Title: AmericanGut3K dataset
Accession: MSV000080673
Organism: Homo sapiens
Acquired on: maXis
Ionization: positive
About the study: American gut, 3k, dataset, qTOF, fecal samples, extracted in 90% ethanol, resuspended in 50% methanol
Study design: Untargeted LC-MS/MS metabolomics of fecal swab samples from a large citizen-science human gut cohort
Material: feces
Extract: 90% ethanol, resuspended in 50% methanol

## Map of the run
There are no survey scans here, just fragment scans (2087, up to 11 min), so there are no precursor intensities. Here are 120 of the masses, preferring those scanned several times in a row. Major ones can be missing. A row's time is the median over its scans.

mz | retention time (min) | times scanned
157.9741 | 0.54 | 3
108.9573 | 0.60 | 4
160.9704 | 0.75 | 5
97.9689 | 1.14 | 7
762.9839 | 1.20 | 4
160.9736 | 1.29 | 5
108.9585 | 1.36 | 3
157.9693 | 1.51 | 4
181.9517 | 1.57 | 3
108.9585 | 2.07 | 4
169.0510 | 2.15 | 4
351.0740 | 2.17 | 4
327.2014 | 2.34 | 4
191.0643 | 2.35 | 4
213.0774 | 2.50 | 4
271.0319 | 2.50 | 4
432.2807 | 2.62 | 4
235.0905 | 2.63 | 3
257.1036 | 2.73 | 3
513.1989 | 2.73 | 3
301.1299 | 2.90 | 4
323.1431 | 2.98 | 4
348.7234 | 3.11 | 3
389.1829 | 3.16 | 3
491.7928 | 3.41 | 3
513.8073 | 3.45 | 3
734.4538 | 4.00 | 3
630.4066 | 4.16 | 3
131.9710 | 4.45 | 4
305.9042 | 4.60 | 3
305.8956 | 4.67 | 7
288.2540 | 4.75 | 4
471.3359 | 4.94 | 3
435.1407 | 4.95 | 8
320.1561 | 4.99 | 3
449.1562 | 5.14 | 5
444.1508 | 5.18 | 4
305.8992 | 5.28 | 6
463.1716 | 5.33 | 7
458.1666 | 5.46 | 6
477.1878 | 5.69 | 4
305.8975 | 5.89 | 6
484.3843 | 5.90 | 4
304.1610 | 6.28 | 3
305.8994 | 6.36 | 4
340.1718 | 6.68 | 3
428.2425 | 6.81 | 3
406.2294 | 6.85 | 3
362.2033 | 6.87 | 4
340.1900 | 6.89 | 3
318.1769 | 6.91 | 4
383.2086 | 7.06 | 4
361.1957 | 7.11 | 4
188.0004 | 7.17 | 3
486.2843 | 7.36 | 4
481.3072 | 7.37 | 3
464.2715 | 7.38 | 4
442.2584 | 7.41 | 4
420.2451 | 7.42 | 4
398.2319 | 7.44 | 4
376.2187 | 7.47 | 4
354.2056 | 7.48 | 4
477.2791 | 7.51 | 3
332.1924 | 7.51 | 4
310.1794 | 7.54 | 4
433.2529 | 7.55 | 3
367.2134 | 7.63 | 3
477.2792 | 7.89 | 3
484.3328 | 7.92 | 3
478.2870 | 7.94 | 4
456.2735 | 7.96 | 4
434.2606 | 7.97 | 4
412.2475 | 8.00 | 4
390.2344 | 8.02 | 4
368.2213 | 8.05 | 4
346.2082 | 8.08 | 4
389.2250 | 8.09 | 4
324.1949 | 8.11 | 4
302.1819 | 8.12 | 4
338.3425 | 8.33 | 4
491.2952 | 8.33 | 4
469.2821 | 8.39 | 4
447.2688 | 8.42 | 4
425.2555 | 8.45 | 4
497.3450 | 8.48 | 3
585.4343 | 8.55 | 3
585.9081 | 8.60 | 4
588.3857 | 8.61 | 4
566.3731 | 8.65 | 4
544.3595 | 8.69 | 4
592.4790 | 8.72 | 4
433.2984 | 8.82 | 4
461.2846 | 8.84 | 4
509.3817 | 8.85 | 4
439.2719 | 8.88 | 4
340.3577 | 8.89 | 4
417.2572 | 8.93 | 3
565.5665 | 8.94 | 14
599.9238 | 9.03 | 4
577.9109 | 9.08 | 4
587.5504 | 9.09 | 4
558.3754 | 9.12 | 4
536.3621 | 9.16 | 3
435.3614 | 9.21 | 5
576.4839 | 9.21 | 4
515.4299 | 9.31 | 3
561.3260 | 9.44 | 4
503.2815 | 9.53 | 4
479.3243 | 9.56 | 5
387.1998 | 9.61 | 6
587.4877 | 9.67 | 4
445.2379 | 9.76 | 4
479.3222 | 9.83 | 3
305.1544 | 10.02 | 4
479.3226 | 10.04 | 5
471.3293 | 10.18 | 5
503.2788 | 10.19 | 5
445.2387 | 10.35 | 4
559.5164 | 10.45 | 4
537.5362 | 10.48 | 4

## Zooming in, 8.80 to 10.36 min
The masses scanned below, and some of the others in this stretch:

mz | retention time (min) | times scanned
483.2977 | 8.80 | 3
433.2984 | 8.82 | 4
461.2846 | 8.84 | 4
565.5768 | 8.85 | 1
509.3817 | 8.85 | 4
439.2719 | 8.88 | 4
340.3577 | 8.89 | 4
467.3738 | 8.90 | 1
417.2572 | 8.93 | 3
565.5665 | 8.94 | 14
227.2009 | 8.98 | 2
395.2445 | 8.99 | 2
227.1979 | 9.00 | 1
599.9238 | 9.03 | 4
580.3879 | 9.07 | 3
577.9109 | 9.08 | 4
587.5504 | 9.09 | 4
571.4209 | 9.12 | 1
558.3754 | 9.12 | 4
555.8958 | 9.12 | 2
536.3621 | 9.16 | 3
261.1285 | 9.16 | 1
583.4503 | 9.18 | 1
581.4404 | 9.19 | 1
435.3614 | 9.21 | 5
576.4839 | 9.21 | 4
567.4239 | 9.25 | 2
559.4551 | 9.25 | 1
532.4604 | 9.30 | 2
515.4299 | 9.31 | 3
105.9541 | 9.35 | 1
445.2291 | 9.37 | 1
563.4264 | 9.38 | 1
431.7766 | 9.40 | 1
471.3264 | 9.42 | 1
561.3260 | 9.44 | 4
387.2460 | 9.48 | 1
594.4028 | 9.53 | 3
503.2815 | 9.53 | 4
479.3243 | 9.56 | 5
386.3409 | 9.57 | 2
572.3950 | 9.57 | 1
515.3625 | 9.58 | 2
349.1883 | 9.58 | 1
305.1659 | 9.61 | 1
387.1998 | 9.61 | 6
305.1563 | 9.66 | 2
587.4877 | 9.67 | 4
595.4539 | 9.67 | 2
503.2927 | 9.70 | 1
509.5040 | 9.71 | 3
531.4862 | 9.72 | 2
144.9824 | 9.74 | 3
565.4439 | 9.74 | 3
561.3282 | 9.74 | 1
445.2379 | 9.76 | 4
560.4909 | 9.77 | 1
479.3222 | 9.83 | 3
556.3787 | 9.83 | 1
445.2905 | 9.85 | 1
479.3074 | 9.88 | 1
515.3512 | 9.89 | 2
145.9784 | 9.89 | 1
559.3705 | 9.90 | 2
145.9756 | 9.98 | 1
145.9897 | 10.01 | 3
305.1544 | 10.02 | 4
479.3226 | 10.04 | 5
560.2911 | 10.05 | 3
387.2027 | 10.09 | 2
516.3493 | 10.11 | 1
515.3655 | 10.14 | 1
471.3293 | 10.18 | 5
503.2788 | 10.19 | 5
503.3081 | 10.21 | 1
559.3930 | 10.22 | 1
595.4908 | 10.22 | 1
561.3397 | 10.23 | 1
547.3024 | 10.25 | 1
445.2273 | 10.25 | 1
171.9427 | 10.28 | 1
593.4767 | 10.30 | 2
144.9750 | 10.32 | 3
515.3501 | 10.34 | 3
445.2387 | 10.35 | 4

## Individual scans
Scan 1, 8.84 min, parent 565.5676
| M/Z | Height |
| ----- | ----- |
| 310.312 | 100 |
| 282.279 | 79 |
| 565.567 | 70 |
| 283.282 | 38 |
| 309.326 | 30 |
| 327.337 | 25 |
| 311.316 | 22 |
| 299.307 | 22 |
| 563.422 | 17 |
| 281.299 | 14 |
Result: Fragments: 327.337 C20H43N2O+, 309.326 C20H41N2+, 299.307 C18H39N2O+, 282.279 C18H36NO+. Ion formula probably C36H73N2O2+.

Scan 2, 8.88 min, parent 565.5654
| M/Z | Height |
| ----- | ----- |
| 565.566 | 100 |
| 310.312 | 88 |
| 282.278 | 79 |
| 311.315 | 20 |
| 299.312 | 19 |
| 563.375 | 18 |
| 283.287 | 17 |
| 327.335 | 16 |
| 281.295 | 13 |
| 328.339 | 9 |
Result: Peaks explained: 327.335 C20H43N2O+, 310.312 C20H40NO+, 282.278 C18H36NO+. Ion formula probably C36H73N2O2+. Estimated probability 0.63.
Structure candidates for C36H72N2O2 [M+H]+, most likely first: N-[2-(hexadecanoylamino)ethyl]octadecanamide, CCCCCCCCCCCCCCCCCC(=O)NCCNC(=O)CCCCCCCCCCCCCCC (19%); N-[4-(hexadecanoylamino)butyl]hexadecanamide, CCCCCCCCCCCCCCCC(=O)NCCCCNC(=O)CCCCCCCCCCCCCCC (14%); not listed (67%)

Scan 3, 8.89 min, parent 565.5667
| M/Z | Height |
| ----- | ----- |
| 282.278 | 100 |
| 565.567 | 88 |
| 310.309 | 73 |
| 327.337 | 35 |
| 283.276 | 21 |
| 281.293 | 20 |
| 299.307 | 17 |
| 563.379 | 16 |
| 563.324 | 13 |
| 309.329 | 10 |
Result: Likely formula C36H72N2O2 ([M+H]+, ion C36H73N2O2+). Estimated probability 0.81.
Structure candidates for C36H72N2O2 [M+H]+, most likely first: N-[2-(hexadecanoylamino)ethyl]octadecanamide, CCCCCCCCCCCCCCCCCC(=O)NCCNC(=O)CCCCCCCCCCCCCCC (29%); N-[4-(hexadecanoylamino)butyl]hexadecanamide, CCCCCCCCCCCCCCCC(=O)NCCCCNC(=O)CCCCCCCCCCCCCCC (19%); not listed (52%)

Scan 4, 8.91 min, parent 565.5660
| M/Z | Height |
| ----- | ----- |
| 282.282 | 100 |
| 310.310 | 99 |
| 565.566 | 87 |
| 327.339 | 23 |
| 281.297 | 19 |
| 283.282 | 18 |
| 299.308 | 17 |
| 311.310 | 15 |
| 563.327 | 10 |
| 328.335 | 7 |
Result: Composition C36H73N2O2+; not identified further. A better scan would help confirm this.

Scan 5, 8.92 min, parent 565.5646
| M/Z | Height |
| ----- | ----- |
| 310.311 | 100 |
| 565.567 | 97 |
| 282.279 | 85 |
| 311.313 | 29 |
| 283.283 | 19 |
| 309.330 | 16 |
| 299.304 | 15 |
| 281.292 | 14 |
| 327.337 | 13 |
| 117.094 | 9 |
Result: [M+H]+ of C36H72N2O2; probably N-[2-(hexadecanoylamino)ethyl]octadecanamide, CCCCCCCCCCCCCCCCCC(=O)NCCNC(=O)CCCCCCCCCCCCCCC or a near isomer. Estimated probability 0.74. Likely class: Fatty Acyls. A better scan would help confirm this.

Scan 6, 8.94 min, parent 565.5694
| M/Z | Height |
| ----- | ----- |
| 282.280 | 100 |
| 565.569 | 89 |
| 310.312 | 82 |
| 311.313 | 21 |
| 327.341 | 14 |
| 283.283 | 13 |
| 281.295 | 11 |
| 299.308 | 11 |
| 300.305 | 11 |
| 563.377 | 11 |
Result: Composition C36H73N2O2+; not identified further. A better scan would help confirm this.

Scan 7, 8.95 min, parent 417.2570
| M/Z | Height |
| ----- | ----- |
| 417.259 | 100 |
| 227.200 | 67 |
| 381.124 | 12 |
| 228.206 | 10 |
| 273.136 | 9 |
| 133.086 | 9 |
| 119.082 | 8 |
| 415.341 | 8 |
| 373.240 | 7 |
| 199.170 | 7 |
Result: Formula: undetermined. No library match.

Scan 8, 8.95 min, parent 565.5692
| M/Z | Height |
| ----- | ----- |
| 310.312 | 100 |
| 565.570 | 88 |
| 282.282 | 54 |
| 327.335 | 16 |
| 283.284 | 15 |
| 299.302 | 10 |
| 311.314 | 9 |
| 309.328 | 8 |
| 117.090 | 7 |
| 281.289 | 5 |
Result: Composition C36H73N2O2+; not identified further. A better scan would help confirm this.

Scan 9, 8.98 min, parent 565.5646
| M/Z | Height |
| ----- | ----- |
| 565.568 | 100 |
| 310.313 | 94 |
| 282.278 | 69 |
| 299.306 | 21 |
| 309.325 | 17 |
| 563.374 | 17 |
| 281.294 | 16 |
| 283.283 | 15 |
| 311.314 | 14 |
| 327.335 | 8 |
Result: Ion formula probably C36H73N2O2+. A better scan would help confirm this.

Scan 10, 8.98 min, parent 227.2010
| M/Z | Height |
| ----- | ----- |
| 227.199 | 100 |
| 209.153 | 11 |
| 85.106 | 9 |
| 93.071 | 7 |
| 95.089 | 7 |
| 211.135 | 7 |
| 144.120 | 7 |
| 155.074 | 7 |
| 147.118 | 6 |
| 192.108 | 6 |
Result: Composition C14H27O2+; not identified further. A better scan would help confirm this.

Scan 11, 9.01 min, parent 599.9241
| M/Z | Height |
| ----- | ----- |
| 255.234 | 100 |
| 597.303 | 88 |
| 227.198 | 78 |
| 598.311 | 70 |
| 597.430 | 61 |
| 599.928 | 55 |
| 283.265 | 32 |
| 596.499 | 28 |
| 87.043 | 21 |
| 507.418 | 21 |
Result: Formula: undetermined. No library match.

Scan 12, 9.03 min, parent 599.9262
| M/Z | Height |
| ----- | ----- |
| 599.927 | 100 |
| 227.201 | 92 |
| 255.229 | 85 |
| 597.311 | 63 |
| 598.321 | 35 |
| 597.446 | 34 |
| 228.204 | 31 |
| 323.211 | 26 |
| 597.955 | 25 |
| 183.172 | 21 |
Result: Formula: undetermined. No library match.

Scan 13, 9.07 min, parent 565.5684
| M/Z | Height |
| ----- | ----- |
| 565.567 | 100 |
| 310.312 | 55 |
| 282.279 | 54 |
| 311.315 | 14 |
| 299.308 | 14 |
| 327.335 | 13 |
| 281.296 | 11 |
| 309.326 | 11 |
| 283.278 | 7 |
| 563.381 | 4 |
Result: Composition C36H73N2O2+; not identified further. A better scan would help confirm this.

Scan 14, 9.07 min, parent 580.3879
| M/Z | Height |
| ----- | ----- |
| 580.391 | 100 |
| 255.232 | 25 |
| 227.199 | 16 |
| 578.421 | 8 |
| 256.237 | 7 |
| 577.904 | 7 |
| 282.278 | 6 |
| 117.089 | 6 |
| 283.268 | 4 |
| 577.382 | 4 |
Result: Formula: undetermined. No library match.

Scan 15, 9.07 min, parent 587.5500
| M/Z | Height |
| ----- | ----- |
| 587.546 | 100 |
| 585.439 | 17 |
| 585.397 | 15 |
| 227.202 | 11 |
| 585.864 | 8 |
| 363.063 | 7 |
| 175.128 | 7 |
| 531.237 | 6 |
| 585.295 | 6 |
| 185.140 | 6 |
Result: Ion formula probably C36H72N2NaO2+. This ion alone may not settle the call.

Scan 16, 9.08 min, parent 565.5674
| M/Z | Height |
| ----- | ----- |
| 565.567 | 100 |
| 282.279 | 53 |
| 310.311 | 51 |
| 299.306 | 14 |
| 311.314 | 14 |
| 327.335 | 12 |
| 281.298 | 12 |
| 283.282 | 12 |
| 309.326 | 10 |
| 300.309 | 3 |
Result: Assigned ions: 327.335 C20H43N2O+, 310.311 C20H40NO+, 309.326 C20H41N2+, 299.306 C18H39N2O+, 282.279 C18H36NO+. [M+H]+ of C36H72N2O2; probably N-[2-(hexadecanoylamino)ethyl]octadecanamide, CCCCCCCCCCCCCCCCCC(=O)NCCNC(=O)CCCCCCCCCCCCCCC or a near isomer. Estimated probability 0.73. Likely class: Fatty Acyls.

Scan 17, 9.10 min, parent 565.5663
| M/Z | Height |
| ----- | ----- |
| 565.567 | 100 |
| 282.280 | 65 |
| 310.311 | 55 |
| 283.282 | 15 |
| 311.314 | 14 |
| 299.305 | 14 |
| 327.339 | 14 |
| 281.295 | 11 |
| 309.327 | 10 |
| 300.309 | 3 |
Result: Composition C36H73N2O2+; not identified further. A better scan would help confirm this.

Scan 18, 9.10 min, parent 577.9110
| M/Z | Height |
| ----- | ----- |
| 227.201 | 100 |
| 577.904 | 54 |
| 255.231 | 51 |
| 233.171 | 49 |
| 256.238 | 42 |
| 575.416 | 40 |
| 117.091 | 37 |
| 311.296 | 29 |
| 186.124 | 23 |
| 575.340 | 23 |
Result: Formula: undetermined. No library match.

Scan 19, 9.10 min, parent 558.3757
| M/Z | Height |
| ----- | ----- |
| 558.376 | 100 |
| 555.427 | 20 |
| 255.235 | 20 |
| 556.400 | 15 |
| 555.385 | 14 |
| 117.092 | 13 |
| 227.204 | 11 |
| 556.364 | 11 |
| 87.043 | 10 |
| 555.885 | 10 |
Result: Formula: undetermined. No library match.

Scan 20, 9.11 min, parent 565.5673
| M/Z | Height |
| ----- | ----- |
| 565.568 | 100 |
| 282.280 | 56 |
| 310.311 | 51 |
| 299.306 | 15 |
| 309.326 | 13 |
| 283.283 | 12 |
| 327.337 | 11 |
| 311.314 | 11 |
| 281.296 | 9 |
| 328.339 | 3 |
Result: Assigned product ions: 310.311 C20H40NO+, 299.306 C18H39N2O+, 282.280 C18H36NO+. [M+H]+ of C36H72N2O2; probably N-[2-(hexadecanoylamino)ethyl]octadecanamide, CCCCCCCCCCCCCCCCCC(=O)NCCNC(=O)CCCCCCCCCCCCCCC or a near isomer. Estimated probability 0.73.

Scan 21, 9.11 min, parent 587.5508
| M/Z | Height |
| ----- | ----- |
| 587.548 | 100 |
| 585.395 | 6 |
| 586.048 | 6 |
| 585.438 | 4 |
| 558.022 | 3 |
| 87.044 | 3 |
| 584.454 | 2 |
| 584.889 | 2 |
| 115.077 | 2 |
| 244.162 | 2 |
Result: Composition C36H72N2NaO2+; not identified further. This ion alone may not settle the call.

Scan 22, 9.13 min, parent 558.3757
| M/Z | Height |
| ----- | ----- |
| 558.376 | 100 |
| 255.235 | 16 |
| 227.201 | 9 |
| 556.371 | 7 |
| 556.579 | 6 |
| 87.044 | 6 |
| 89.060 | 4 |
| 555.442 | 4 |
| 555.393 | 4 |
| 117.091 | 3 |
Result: Formula: undetermined. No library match.

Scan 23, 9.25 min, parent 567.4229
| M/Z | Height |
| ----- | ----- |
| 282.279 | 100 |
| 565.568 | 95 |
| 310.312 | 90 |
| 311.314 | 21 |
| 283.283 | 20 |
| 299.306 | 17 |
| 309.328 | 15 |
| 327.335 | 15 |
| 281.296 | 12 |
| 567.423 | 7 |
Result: Ion formula probably C36H56NO4+. The selected precursor is its M+1 isotope peak.

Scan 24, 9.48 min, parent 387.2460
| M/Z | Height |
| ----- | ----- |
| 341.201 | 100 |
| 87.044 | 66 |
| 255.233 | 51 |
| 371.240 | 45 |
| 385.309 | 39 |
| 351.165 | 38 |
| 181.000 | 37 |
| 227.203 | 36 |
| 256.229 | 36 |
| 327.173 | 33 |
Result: Formula: undetermined. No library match.

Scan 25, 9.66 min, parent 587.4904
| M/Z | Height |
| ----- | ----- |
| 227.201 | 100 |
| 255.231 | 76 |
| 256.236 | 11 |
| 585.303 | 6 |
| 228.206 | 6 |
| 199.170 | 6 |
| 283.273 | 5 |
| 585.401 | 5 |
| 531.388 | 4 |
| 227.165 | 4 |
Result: Ion formula probably C34H67O7+. A better scan would help confirm this. Estimated probability 0.79.

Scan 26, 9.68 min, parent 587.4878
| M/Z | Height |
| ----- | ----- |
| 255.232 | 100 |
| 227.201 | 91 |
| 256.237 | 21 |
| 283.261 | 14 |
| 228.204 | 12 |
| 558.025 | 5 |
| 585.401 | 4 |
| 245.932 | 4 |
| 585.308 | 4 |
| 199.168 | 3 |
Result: Ion formula probably C34H67O7+. A better scan would help confirm this. Estimated probability 0.86.

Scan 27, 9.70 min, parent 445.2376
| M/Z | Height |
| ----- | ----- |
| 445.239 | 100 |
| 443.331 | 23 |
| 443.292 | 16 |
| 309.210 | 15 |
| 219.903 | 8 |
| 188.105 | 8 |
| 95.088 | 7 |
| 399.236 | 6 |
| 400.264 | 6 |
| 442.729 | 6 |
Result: Ion formula probably C27H30FN4O+. A better scan would help confirm this.

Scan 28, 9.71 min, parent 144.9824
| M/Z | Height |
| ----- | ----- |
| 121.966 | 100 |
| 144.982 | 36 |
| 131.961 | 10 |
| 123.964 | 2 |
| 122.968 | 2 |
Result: Likely inorganic or metal-containing ion. Estimated probability 0.80.

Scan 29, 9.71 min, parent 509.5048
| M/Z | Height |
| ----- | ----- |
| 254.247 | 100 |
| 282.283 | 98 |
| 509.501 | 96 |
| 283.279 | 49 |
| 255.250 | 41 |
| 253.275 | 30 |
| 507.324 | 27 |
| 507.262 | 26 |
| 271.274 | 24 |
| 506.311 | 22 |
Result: Ion formula probably C32H65N2O2+. A better scan would help confirm this.

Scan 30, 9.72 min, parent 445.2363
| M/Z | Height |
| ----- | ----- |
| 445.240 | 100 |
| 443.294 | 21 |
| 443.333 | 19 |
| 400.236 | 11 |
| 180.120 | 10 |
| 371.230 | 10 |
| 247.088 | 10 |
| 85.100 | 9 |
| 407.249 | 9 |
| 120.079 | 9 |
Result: Formula: undetermined. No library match.

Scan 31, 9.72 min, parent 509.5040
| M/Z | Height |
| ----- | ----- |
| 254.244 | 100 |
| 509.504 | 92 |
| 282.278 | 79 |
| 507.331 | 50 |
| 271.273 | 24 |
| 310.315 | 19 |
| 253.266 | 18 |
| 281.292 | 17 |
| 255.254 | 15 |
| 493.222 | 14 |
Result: Composition C32H65N2O2+; not identified further. A better scan would help confirm this.

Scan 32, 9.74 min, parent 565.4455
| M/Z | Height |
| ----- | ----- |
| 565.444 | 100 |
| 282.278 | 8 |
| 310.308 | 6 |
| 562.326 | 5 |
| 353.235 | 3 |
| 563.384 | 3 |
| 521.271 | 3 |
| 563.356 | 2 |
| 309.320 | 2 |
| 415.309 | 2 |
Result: Ion formula probably C32H62NaO6+. This ion alone may not settle the call.

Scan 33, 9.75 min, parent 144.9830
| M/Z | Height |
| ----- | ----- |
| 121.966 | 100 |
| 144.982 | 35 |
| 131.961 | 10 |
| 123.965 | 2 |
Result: Ion formula probably C5H2N2NaS+. A better scan would help confirm this. Some main peaks are unassigned, so the spectrum may be mixed.

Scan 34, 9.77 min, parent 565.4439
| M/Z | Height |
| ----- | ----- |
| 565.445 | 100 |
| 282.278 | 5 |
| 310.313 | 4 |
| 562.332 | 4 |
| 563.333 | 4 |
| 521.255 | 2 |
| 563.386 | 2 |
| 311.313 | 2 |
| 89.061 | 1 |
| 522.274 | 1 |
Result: Ion formula probably C32H62NaO6+. This ion alone may not settle the call.

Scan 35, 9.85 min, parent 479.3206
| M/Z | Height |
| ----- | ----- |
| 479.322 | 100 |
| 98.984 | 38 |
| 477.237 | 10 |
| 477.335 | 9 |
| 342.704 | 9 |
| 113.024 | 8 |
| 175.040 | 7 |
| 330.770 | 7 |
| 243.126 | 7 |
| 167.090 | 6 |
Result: Formula: undetermined. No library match.

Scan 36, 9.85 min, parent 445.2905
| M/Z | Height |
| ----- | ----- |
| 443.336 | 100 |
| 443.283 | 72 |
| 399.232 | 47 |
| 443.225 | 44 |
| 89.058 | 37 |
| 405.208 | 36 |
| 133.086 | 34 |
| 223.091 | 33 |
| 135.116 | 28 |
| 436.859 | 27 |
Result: Formula: undetermined. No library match.

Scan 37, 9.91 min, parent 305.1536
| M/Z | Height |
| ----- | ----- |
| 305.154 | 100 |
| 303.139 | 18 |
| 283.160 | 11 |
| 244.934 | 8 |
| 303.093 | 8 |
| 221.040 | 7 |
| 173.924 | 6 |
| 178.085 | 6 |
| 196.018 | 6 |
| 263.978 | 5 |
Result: Ion formula probably C16H22ClN4+. A better scan would help confirm this.

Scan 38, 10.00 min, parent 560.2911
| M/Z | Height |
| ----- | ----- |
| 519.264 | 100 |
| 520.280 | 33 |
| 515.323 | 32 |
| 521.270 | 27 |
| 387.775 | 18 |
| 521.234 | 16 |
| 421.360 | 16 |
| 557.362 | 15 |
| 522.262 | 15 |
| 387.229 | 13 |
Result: Formula: undetermined. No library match.

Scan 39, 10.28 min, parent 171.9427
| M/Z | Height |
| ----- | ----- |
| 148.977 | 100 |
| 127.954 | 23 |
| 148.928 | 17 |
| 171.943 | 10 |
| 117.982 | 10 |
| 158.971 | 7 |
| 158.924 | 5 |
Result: Likely inorganic or metal-containing ion. Estimated probability 0.80.

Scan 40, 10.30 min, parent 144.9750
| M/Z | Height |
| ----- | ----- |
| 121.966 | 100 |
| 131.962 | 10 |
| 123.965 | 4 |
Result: Likely inorganic or metal-containing ion. Estimated probability 0.80.

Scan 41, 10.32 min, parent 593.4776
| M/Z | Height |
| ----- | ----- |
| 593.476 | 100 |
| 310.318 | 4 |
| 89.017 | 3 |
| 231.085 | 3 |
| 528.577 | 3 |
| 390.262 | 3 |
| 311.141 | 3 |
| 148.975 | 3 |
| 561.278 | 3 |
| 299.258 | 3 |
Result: Fragment formulas: 299.258 C18H35O3+, 231.085 C10H15O6+. Ion formula probably C36H65O6+.

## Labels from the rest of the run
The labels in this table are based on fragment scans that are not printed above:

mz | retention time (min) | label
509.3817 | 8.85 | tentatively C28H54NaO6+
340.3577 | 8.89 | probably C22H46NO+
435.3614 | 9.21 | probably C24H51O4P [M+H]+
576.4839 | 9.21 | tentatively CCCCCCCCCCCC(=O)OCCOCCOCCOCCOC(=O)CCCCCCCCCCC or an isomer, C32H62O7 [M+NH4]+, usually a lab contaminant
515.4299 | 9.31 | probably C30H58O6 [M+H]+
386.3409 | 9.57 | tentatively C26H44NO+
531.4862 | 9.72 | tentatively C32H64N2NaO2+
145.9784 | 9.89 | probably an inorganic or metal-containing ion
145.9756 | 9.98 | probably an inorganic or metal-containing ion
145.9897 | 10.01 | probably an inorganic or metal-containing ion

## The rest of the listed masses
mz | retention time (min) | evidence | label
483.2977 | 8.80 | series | probably an ethoxylated polymer, in a series 44.026 Da apart in neutral mass
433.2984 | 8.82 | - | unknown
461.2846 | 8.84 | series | probably an ethoxylated polymer, in a series 44.026 Da apart in neutral mass
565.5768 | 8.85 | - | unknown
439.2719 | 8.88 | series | probably an ethoxylated polymer, in a series 44.026 Da apart in neutral mass
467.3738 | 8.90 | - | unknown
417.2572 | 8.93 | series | probably an ethoxylated polymer, in a series 44.026 Da apart in neutral mass
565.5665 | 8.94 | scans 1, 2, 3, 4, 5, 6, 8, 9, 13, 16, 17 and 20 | likely N-[2-(hexadecanoylamino)ethyl]octadecanamide or an isomer, C36H72N2O2 [M+H]+, usually a lab contaminant
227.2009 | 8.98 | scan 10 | probably C14H27O2+
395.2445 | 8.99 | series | probably an ethoxylated polymer, in a series 44.026 Da apart in neutral mass
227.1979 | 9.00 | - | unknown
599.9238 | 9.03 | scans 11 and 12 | unknown
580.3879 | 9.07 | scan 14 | unknown
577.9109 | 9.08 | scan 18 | unknown
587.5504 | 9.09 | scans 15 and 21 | tentatively C36H72N2NaO2+
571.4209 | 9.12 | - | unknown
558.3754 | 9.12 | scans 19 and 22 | unknown
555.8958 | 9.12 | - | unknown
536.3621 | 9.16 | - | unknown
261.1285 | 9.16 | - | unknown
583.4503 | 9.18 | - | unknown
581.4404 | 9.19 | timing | probably [M+Na]+ of the molecule that gives 576.4839 (C32H62O7), usually a lab contaminant
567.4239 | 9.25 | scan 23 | perhaps an isotope peak of C36H56NO4+
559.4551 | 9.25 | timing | probably [M+H]+ of the molecule that gives 576.4839 (C32H62O7), usually a lab contaminant
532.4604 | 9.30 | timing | probably [M+NH4]+ of the molecule that gives 515.4299 (C30H58O6)
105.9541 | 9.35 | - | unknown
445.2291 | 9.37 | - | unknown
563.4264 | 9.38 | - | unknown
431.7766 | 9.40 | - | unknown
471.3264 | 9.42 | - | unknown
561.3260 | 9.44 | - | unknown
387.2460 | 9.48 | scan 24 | unknown
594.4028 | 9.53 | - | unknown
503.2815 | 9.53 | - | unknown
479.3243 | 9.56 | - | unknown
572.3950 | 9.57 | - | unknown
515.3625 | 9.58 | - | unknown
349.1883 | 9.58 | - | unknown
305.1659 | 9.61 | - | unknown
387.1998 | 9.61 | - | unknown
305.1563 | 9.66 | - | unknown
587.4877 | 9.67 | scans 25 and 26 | tentatively C34H67O7+
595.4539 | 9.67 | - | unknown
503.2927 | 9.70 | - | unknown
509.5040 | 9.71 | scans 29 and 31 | tentatively C32H65N2O2+
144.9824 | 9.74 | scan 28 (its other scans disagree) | probably an inorganic or metal-containing ion
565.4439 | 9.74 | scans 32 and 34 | tentatively C32H62NaO6+
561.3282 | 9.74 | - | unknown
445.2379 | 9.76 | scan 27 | tentatively C27H30FN4O+
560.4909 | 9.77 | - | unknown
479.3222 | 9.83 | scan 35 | unknown
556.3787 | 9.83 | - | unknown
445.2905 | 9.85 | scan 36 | unknown
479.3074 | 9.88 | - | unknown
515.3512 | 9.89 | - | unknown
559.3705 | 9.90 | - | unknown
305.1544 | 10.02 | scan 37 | tentatively C16H22ClN4+
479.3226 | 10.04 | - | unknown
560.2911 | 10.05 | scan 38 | unknown
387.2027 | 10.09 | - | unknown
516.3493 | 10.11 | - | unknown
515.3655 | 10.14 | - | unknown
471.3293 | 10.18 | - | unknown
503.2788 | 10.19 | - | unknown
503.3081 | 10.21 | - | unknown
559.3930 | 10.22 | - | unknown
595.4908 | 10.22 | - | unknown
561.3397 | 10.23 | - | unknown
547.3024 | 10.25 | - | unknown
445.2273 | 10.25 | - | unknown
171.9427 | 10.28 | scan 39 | probably an inorganic or metal-containing ion
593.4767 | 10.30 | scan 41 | tentatively C36H65O6+
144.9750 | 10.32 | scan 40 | probably an inorganic or metal-containing ion
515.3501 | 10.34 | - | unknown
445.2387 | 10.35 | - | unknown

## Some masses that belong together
- At 9.21 min, 3 masses probably come from one molecule, tentatively CCCCCCCCCCCC(=O)OCCOCCOCCOCCOC(=O)CCCCCCCCCCC or an isomer (C32H62O7), usually a lab contaminant: 576.4839 [M+NH4]+, 559.4551 [M+H]+ and 581.4404 [M+Na]+.
- At 9.31 min, 2 masses probably come from one molecule, C30H58O6: 515.4299 [M+H]+ and 532.4604 [M+NH4]+.